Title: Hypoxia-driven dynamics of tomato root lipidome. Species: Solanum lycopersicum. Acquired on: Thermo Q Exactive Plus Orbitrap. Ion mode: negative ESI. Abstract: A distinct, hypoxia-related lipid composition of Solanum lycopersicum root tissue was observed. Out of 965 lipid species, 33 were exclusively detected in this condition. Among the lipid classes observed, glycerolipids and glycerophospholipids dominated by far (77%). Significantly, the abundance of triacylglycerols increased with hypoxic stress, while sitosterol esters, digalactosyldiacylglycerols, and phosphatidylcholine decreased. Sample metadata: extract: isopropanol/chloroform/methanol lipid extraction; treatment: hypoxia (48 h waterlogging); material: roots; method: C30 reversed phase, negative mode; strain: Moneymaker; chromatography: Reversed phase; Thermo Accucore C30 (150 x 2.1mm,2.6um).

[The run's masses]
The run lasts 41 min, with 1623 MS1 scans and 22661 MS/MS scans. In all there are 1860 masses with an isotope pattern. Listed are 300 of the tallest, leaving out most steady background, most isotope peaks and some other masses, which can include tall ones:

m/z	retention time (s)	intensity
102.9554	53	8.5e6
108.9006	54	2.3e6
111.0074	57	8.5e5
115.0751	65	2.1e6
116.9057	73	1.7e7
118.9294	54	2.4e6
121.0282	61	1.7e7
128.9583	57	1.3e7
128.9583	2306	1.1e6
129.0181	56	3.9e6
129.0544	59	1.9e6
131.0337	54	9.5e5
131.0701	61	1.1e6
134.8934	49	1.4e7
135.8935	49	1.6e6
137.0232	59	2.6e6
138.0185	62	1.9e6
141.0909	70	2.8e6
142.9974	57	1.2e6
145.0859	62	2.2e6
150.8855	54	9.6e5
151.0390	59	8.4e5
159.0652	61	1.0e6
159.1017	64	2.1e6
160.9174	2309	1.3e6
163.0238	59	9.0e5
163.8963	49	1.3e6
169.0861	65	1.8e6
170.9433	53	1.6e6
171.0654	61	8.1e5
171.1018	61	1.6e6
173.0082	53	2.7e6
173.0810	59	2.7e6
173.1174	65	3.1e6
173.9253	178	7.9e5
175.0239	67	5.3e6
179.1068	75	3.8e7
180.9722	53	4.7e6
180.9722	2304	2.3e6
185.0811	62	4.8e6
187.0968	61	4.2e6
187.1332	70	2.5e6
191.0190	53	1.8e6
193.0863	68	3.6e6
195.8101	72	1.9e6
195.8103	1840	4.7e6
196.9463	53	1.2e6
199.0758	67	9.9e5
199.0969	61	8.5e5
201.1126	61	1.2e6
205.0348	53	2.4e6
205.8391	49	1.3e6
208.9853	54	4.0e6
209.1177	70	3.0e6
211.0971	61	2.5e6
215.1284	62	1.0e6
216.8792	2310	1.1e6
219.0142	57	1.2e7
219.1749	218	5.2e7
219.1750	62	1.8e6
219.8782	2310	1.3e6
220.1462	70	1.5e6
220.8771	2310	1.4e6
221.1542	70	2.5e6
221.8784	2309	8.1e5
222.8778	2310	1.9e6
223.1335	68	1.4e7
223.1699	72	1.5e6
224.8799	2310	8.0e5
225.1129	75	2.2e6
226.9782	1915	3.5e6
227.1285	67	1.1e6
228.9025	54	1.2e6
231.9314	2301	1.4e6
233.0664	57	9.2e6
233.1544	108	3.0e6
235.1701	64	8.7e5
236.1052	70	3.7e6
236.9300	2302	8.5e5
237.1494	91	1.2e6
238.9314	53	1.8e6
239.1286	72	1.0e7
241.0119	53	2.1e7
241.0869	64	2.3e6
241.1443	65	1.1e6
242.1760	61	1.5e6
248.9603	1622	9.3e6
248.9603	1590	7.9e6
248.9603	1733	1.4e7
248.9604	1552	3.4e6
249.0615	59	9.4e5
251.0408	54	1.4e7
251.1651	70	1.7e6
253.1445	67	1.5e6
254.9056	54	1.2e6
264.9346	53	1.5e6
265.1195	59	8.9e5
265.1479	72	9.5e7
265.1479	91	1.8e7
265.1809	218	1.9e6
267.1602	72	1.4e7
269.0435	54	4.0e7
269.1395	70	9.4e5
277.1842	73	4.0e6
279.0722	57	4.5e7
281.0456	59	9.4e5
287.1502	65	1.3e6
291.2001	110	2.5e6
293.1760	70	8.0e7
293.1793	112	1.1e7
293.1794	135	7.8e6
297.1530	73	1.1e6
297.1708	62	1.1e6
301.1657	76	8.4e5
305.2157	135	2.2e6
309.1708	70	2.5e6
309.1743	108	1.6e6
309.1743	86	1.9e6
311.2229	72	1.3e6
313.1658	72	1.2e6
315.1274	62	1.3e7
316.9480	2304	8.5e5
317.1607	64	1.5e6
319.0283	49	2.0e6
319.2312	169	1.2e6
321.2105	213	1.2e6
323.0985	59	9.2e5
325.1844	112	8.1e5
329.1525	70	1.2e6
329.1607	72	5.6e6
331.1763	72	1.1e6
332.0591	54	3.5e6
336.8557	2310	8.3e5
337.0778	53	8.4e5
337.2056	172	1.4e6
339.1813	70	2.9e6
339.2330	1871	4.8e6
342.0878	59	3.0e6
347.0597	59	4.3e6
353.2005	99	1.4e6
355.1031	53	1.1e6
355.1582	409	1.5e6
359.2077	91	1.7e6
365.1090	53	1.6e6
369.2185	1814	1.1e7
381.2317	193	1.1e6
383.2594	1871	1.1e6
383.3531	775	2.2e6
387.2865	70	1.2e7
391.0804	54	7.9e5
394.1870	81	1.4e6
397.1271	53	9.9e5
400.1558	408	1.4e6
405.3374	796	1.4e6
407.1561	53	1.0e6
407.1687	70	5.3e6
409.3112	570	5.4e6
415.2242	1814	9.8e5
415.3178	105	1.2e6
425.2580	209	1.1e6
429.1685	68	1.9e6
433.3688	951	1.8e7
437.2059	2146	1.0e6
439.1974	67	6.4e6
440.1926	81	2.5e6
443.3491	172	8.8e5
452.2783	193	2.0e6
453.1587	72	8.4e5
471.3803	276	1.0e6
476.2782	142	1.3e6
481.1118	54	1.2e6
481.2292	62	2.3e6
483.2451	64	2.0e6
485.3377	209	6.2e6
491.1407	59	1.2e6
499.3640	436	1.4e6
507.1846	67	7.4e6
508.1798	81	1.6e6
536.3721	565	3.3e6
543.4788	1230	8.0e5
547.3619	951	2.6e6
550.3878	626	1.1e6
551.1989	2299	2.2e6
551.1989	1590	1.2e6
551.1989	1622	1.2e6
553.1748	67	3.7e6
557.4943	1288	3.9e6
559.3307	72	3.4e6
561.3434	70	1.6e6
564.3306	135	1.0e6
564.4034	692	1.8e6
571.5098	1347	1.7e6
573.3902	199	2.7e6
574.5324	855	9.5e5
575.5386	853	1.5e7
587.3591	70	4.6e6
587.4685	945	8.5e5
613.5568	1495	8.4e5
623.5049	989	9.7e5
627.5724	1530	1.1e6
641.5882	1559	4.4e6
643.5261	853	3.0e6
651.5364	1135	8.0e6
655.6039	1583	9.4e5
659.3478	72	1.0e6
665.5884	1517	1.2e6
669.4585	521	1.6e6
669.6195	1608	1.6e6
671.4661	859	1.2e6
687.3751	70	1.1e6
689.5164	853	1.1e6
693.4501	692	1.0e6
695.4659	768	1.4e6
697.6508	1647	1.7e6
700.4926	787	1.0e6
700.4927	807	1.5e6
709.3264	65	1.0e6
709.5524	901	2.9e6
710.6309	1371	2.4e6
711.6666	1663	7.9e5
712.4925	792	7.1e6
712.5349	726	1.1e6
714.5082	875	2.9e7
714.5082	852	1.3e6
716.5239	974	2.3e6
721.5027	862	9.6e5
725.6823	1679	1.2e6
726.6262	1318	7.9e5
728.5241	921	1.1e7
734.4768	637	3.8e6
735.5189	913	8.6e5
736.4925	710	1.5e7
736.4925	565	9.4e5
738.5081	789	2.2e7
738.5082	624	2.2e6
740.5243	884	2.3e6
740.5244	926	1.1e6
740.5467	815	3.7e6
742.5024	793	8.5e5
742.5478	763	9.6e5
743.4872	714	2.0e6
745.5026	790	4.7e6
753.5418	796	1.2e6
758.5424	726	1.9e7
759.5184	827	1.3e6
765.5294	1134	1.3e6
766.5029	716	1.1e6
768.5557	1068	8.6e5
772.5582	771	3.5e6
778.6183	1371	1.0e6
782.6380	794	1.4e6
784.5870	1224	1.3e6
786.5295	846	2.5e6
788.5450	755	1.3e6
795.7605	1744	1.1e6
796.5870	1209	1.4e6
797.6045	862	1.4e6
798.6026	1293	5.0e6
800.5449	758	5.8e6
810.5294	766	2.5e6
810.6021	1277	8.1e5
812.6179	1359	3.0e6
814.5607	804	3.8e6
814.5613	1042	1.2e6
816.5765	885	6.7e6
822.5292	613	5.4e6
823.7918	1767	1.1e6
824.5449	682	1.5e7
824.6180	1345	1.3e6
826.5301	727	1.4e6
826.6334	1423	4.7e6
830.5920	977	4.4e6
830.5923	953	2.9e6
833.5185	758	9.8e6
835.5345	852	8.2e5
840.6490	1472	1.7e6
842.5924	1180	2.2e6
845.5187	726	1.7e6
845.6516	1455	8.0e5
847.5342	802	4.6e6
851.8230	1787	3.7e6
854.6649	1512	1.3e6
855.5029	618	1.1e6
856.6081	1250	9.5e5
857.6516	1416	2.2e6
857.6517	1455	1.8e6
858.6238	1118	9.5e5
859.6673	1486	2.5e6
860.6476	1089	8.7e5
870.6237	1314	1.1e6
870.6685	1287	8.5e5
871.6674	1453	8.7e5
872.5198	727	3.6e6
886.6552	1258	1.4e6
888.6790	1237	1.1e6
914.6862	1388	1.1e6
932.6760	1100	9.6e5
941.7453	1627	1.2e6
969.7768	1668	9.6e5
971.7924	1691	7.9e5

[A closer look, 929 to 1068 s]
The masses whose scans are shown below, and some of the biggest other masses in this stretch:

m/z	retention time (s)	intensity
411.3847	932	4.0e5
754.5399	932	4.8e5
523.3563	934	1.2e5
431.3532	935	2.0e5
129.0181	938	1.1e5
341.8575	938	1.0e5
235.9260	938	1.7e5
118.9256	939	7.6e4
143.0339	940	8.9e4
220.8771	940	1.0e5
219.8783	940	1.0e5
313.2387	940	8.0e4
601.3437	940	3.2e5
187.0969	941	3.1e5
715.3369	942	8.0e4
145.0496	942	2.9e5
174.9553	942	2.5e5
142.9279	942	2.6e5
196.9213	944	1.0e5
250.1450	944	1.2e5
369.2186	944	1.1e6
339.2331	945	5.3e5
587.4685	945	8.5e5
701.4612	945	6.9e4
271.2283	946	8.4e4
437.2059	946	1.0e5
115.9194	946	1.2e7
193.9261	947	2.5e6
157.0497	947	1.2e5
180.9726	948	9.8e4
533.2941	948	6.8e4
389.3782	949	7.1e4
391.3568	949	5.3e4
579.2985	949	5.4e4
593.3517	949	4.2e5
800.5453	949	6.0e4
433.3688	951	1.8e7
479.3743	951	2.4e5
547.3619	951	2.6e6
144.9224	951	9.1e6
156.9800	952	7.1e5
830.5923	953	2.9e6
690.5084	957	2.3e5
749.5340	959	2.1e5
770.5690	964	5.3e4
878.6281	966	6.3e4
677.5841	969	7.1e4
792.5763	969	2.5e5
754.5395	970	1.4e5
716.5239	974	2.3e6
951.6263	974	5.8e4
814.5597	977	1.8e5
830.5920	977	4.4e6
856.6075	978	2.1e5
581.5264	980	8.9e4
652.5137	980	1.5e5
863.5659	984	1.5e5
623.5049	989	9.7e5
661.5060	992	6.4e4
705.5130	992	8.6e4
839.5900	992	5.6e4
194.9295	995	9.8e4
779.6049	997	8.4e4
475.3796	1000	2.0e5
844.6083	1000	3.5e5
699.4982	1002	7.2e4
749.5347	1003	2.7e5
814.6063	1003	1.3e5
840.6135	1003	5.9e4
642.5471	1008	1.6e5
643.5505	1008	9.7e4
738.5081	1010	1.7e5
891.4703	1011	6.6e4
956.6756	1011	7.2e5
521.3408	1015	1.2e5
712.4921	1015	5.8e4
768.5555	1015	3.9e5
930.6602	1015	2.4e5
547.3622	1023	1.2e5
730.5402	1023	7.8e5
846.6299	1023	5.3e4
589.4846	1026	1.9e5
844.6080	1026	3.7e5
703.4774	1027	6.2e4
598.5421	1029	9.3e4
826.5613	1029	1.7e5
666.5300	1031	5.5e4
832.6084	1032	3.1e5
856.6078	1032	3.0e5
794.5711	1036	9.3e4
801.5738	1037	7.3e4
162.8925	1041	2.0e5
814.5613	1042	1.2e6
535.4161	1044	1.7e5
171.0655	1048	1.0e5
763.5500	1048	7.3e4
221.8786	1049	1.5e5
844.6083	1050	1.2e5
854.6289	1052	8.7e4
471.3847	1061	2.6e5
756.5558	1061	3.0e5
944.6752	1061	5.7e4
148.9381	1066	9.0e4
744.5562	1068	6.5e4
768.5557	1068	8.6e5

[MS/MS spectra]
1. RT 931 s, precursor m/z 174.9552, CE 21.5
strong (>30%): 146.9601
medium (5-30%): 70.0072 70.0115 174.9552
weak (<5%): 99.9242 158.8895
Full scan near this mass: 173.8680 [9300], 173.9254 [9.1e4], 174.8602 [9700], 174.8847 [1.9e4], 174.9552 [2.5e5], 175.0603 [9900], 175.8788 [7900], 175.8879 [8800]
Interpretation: Likely inorganic or metal-containing ion. Confidence 0.80.

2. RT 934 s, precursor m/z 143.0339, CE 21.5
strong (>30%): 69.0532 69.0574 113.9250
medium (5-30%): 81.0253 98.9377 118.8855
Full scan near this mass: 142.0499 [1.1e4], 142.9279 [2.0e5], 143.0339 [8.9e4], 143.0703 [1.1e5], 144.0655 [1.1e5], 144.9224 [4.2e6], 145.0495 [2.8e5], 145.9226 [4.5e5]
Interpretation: Likely inorganic or metal-containing ion. A better scan would help confirm this. Confidence 0.78. The spectrum may be mixed.

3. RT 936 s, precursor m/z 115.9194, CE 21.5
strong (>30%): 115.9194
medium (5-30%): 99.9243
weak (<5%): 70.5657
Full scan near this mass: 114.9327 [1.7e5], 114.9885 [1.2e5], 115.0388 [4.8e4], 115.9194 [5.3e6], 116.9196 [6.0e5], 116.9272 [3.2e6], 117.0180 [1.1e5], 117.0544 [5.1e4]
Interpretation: Likely inorganic or metal-containing ion. A better scan would help confirm this. Confidence 0.78.

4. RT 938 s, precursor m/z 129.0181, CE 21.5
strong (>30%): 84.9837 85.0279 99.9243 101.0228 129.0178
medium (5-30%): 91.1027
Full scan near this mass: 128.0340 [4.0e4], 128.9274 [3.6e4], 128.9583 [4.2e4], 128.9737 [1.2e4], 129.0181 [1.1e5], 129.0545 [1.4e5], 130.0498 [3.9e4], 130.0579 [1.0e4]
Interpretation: Likely inorganic or metal-containing ion. A better scan would help confirm this. Confidence 0.78. The spectrum may be mixed.

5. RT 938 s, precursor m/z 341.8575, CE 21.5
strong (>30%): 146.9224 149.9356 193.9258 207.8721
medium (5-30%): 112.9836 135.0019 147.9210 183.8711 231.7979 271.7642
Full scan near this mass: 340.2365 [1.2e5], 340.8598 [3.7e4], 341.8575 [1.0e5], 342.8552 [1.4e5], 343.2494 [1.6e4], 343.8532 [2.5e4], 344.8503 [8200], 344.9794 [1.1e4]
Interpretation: Likely inorganic or metal-containing ion. Confidence 0.80.

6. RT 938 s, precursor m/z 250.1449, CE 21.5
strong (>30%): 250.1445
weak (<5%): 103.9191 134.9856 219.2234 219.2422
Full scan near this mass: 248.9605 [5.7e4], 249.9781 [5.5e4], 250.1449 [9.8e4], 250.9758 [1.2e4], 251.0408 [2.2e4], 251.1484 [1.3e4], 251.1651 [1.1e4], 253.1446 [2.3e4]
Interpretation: Likely inorganic or metal-containing ion. A better scan would help confirm this. Confidence 0.78.

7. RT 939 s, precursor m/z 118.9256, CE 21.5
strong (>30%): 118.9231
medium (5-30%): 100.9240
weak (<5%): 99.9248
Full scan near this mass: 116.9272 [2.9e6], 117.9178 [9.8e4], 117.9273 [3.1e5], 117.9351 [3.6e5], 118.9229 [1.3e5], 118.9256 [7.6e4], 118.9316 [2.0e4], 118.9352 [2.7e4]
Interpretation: Likely inorganic or metal-containing ion. A better scan would help confirm this. Confidence 0.78. The spectrum may be mixed.

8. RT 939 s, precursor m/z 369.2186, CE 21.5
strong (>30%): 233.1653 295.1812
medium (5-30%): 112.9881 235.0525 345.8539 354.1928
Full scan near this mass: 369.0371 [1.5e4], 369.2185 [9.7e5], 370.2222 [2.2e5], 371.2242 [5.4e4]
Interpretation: Ion formula probably C22H29N2O3-. A better scan would help confirm this. Confidence 0.80.
Fragment ions:
233.1653 C14H21N2O-
295.1812 C19H23N2O-

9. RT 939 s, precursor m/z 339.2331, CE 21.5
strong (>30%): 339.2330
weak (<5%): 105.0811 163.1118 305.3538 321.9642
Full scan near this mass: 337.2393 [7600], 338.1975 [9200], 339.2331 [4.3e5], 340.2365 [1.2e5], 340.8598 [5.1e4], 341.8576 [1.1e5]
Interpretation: Tentatively 2,2`-Methylenebis(6-tert-butyl-p-cresol), Cc1cc(Cc2cc(C)cc(C(C)(C)C)c2O)c(O)c(C(C)(C)C)c1 or a related isomer (C23H32O2, [M-H]-). Confidence 0.52. Class: Benzene and substituted derivatives.
Structure candidates for C23H32O2 [M-H]-, most likely first:
2,2`-Methylenebis(6-tert-butyl-p-cresol), Cc1cc(Cc2cc(C)cc(C(C)(C)C)c2O)c(O)c(C(C)(C)C)c1 41%
Cc1ccc(Cc2ccc(C)c(C(C)(C)C)c2O)c(O)c1C(C)(C)C 3%
other 56%
Fragment ions:
163.1118 C11H15O-
339.2330 precursor

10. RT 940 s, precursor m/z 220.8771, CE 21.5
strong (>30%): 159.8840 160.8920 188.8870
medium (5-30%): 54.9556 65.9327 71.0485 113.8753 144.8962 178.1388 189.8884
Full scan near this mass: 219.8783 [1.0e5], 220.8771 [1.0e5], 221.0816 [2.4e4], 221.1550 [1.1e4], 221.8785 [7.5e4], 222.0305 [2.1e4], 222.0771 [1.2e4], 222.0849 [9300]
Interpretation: Likely inorganic or metal-containing ion. Confidence 0.80.

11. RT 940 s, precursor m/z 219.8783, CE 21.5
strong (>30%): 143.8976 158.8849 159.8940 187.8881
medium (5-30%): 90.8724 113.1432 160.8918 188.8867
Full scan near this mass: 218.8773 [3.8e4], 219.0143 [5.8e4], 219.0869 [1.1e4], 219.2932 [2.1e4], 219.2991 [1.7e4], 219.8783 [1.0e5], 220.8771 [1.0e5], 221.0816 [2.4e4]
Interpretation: Likely inorganic or metal-containing ion. Confidence 0.80.

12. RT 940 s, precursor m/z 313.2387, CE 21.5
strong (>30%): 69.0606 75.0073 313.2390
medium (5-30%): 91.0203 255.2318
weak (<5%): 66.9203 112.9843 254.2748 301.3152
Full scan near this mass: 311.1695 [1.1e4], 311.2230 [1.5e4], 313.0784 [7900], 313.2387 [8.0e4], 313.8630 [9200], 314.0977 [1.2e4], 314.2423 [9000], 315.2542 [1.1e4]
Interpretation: Ion formula probably C18H33O4-.

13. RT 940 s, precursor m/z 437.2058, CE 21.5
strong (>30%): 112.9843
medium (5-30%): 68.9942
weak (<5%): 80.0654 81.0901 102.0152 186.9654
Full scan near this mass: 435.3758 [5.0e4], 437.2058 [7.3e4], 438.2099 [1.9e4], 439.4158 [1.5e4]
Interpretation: Ion formula probably C23H30N2NaO5-. Another ion of the same compound would help confirm this.

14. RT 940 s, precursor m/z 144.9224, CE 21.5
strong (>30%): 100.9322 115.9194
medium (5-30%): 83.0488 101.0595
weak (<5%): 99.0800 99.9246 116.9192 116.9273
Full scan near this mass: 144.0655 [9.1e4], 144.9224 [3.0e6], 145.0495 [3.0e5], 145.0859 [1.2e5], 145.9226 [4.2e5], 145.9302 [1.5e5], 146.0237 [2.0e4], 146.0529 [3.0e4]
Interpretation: Likely inorganic or metal-containing ion. Confidence 0.80.

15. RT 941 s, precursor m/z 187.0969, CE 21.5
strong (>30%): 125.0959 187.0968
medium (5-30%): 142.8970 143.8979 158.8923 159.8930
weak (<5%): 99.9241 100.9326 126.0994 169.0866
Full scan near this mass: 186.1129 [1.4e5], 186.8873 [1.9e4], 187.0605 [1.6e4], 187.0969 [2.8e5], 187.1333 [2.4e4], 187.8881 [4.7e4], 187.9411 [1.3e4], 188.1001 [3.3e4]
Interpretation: Likely inorganic or metal-containing ion. A better scan would help confirm this. Confidence 0.78.

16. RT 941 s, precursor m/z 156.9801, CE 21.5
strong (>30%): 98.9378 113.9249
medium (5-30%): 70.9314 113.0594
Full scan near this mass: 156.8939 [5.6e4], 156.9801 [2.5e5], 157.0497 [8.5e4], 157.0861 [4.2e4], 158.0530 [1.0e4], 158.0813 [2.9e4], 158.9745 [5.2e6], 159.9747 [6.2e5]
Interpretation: Likely inorganic or metal-containing ion. Confidence 0.80.

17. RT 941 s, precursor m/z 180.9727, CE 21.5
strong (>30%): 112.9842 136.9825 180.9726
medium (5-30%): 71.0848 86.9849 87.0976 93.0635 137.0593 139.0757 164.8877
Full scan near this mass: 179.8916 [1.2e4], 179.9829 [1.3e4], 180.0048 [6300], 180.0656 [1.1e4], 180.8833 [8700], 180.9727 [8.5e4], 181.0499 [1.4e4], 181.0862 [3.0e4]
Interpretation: Likely inorganic or metal-containing ion. Confidence 0.80.

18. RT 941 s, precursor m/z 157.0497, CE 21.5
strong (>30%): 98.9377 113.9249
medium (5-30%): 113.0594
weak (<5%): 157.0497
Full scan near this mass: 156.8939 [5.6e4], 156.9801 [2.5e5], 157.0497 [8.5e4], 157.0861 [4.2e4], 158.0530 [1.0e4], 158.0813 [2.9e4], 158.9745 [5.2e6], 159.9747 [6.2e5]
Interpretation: Likely inorganic or metal-containing ion. Confidence 0.80. The spectrum may be mixed.

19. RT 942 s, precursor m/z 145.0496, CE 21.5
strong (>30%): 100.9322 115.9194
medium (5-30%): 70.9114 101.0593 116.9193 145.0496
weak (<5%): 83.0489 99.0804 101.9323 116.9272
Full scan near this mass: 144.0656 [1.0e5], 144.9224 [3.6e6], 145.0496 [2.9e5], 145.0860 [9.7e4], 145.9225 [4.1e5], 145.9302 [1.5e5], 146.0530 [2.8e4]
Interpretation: Likely inorganic or metal-containing ion. Confidence 0.80. The spectrum may be mixed.

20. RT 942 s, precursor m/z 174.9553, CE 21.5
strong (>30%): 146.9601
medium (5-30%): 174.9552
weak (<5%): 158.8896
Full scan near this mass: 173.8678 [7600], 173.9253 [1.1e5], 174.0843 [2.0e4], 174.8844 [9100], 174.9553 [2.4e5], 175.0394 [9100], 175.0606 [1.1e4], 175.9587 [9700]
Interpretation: Likely inorganic or metal-containing ion. Confidence 0.80.

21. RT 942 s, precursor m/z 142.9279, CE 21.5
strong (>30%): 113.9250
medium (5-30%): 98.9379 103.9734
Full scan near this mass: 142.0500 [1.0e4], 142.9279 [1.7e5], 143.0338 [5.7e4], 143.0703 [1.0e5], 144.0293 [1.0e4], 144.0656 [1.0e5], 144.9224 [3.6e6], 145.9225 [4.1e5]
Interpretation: Likely inorganic or metal-containing ion. A better scan would help confirm this. Confidence 0.78.

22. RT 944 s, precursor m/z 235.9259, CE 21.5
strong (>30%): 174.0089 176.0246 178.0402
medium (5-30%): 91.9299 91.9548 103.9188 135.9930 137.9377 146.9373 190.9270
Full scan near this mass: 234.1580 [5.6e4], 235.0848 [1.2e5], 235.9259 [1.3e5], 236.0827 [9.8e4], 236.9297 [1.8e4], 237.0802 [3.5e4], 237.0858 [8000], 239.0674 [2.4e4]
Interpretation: Likely inorganic or metal-containing ion. A better scan would help confirm this. Confidence 0.78.

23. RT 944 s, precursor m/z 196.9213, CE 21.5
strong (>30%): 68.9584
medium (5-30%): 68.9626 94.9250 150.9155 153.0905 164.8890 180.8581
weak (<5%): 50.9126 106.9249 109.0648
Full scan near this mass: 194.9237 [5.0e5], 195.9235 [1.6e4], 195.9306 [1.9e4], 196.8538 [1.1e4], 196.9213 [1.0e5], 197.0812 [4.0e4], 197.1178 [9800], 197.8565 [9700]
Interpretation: Likely inorganic or metal-containing ion. Confidence 0.80.

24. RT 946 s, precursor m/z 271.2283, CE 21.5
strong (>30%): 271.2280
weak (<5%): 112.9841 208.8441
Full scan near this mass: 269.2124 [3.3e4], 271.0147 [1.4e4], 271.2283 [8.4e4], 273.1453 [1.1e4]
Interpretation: Ion formula probably C16H31O3-. A better scan would help confirm this.

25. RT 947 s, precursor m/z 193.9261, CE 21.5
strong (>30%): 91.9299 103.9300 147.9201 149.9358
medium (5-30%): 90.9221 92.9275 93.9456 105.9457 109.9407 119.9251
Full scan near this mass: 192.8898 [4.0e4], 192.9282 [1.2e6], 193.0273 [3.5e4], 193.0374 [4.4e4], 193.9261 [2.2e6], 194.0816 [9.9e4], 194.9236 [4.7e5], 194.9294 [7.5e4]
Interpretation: Likely inorganic or metal-containing ion. Confidence 0.80.

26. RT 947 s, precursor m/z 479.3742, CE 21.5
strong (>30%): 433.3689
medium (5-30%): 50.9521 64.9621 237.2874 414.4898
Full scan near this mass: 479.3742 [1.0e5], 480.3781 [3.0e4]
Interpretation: Composition C29H51O5-; not identified further. Confidence 0.95.
Fragment ions:
433.3689 C28H49O3-

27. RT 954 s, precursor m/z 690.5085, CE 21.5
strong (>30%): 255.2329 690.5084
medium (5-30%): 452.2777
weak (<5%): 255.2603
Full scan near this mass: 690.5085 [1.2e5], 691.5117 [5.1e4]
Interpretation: Composition C37H73NO8P-; not identified further. Confidence 1.00. Class: Glycerophospholipids.
Fragment ions:
255.2329 C16H31O2-
452.2777 C21H43NO7P-
690.5084 precursor

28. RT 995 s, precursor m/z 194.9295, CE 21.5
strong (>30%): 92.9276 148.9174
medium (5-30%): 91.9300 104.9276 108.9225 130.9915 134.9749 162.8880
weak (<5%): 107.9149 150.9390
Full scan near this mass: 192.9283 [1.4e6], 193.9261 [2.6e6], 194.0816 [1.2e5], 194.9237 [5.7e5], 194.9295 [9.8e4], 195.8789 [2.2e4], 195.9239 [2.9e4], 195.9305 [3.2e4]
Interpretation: Likely inorganic or metal-containing ion. Confidence 0.80. The spectrum may be mixed.

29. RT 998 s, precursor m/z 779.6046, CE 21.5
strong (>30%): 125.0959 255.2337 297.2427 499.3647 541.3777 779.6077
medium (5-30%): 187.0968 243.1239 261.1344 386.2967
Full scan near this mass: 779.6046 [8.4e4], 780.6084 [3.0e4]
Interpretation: C46H83O9-; most likely C46H84O9 as [M-H]-. No structure assigned. Confidence 0.97.
Fragment ions:
187.0968 C9H15O4-
243.1239 C12H19O5-
255.2337 C16H31O2-
261.1344 C12H21O6-
297.2427 C18H33O3-
499.3647 C28H51O7-
779.6077 precursor

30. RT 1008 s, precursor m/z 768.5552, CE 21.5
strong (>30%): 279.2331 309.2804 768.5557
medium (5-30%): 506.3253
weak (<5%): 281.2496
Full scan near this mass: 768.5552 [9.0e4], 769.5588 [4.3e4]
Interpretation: C43H79NO8P-; most likely C43H80NO8P as [M-H]-. No structure assigned. Confidence 1.00. Class: Glycerophospholipids.
Fragment ions:
279.2331 C18H31O2-
309.2804 C20H37O2-
506.3253 C25H49NO7P-
768.5557 precursor

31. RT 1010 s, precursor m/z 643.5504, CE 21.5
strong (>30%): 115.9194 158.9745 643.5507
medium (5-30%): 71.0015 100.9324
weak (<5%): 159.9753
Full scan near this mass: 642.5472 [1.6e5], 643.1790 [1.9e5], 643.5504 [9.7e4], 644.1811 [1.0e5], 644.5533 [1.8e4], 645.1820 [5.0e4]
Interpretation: Likely inorganic or metal-containing ion. Confidence 0.65. The spectrum may be mixed.

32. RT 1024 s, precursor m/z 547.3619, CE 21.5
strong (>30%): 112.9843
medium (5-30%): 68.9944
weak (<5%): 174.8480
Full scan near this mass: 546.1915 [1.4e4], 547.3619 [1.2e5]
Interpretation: Composition C30H50F3O5-; not identified further. Another ion of the same compound would help confirm this.

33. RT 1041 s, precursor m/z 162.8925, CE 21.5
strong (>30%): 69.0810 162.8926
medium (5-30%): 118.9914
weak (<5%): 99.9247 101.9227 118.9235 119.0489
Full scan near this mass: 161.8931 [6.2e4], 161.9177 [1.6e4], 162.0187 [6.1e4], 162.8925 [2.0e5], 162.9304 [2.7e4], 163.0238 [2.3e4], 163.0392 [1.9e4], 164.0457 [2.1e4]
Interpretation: Likely inorganic or metal-containing ion. A better scan would help confirm this. Confidence 0.78.

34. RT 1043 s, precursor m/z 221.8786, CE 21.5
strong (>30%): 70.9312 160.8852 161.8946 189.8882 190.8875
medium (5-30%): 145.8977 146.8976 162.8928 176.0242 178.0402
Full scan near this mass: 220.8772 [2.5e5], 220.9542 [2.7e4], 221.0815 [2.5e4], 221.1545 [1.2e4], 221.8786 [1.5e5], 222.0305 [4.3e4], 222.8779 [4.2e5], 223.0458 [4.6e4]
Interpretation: Likely inorganic or metal-containing ion. Confidence 0.80.

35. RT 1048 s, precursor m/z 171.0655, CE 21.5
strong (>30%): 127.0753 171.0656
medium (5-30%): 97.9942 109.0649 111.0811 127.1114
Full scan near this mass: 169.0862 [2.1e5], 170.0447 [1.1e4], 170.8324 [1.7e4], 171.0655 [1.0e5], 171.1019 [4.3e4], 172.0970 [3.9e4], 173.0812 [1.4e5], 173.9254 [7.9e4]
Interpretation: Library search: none. Formula: undetermined. Precursor loses CO2 to 127.0753.

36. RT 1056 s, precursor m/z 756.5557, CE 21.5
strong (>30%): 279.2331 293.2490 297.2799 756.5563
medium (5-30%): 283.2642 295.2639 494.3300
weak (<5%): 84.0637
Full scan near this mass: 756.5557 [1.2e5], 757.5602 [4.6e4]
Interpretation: Lipid: PE 37:2 (C42H80NO8P, [M-H]-).
Fragment ions:
279.2331 C18H31O2-
283.2642 C18H35O2-
293.2490 C19H33O2-
295.2639 C19H35O2-
297.2799 C19H37O2-
756.5563 precursor

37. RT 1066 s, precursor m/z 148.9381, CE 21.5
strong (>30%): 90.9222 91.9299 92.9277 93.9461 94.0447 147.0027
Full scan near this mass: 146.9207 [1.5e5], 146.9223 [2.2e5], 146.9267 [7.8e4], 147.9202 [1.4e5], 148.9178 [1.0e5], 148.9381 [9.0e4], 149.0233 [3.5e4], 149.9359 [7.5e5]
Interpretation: Likely inorganic or metal-containing ion. Confidence 0.80. The spectrum may be mixed.

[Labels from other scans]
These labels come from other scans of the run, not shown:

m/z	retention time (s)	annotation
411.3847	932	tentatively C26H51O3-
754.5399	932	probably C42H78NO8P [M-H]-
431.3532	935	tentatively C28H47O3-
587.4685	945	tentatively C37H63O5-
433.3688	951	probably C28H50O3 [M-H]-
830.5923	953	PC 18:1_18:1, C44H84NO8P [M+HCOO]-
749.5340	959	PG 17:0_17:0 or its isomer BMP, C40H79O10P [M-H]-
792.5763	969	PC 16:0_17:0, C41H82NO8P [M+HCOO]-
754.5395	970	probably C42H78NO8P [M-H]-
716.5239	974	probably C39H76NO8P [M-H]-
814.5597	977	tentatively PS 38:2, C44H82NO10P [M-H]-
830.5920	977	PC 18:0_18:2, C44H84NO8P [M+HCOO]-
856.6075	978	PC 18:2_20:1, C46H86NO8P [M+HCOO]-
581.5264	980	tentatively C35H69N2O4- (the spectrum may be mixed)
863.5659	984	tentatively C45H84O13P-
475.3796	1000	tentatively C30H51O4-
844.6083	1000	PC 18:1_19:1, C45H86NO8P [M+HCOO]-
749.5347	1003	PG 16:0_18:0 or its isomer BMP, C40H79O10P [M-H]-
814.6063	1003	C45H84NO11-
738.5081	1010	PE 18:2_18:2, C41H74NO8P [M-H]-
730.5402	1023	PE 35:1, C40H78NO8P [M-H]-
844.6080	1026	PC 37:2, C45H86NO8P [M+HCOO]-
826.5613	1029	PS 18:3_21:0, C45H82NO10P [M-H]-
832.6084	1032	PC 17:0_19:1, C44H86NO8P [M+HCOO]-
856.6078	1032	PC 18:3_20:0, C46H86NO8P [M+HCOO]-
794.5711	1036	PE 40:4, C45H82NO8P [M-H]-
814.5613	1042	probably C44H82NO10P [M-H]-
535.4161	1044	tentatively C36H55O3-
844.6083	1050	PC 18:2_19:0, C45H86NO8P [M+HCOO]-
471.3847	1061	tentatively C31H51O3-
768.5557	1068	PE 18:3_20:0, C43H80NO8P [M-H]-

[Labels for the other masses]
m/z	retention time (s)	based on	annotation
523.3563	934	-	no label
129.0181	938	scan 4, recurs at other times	probably an inorganic or metal-containing ion (perhaps background, or a peak's tail)
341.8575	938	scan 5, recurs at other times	probably an inorganic or metal-containing ion (perhaps background, or a peak's tail)
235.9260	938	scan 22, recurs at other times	probably an inorganic or metal-containing ion (perhaps background, or a peak's tail)
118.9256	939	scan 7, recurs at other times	probably an inorganic or metal-containing ion (perhaps background, or a peak's tail)
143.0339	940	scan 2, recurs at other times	probably an inorganic or metal-containing ion (perhaps background, or a peak's tail)
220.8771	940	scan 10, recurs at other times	probably an inorganic or metal-containing ion (perhaps background, or a peak's tail)
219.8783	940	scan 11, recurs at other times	probably an inorganic or metal-containing ion (perhaps background, or a peak's tail)
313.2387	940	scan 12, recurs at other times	tentatively C18H33O4- (perhaps background, or a peak's tail)
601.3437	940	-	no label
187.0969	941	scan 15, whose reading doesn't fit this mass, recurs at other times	no label (perhaps background, or a peak's tail)
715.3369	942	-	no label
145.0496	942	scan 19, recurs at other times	probably an inorganic or metal-containing ion (perhaps background, or a peak's tail)
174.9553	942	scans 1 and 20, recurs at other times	probably an inorganic or metal-containing ion (perhaps background, or a peak's tail)
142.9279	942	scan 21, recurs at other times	probably an inorganic or metal-containing ion (perhaps background, or a peak's tail)
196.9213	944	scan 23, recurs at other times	probably an inorganic or metal-containing ion (perhaps background, or a peak's tail)
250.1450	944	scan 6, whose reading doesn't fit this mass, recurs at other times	no label (perhaps background, or a peak's tail)
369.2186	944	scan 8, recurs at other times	tentatively C22H29N2O3- (perhaps background, or a peak's tail)
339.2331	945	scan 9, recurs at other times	tentatively 2,2`-Methylenebis(6-tert-butyl-p-cresol) or an isomer, C23H32O2 [M-H]-, usually a lab contaminant (perhaps background, or a peak's tail)
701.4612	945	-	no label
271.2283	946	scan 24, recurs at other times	tentatively C16H31O3- (perhaps background, or a peak's tail)
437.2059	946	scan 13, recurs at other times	tentatively C23H30N2NaO5- (perhaps background, or a peak's tail)
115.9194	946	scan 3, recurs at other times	probably an inorganic or metal-containing ion (perhaps background, or a peak's tail)
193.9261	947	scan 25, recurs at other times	probably an inorganic or metal-containing ion (perhaps background, or a peak's tail)
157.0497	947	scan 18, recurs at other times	probably an inorganic or metal-containing ion (perhaps background, or a peak's tail)
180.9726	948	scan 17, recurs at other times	probably an inorganic or metal-containing ion (perhaps background, or a peak's tail)
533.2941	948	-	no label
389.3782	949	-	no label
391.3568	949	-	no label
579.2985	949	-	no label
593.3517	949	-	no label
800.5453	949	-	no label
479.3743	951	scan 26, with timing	probably [M+HCOO]- of the molecule that gives 433.3688 (C28H50O3)
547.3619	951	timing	probably [M+CF3COO]- of the molecule that gives 433.3688 (C28H50O3)
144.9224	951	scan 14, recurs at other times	probably an inorganic or metal-containing ion (perhaps background, or a peak's tail)
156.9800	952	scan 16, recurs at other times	probably an inorganic or metal-containing ion (perhaps background, or a peak's tail)
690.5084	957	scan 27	C37H73NO8P-
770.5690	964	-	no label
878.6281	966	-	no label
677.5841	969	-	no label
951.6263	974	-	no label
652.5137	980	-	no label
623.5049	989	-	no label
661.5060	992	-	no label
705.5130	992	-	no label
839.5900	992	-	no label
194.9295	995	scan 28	probably an inorganic or metal-containing ion
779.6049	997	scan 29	probably C46H84O9 [M-H]-
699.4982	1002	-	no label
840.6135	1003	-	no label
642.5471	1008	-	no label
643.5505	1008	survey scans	probably an isotope peak of 642.5471
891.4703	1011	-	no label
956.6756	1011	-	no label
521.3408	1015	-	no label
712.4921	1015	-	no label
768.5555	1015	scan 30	probably C43H80NO8P [M-H]-
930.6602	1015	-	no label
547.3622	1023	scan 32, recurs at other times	probably C30H50F3O5- (perhaps background, or a peak's tail)
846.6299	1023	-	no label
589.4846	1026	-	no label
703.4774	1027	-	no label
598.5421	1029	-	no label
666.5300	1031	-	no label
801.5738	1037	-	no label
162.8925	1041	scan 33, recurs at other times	probably an inorganic or metal-containing ion (perhaps background, or a peak's tail)
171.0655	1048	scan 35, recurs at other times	no label (perhaps background, or a peak's tail)
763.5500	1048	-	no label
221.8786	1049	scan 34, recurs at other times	probably an inorganic or metal-containing ion (perhaps background, or a peak's tail)
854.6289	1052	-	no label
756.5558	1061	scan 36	PE 37:2, C42H80NO8P [M-H]-
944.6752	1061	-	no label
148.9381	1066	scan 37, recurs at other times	probably an inorganic or metal-containing ion (perhaps background, or a peak's tail)
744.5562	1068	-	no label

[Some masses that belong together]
- At 951 s, 3 masses probably come from one molecule, C28H50O3: 433.3688 [M-H]-, 479.3743 [M+HCOO]- and 547.3619 [M+CF3COO]-.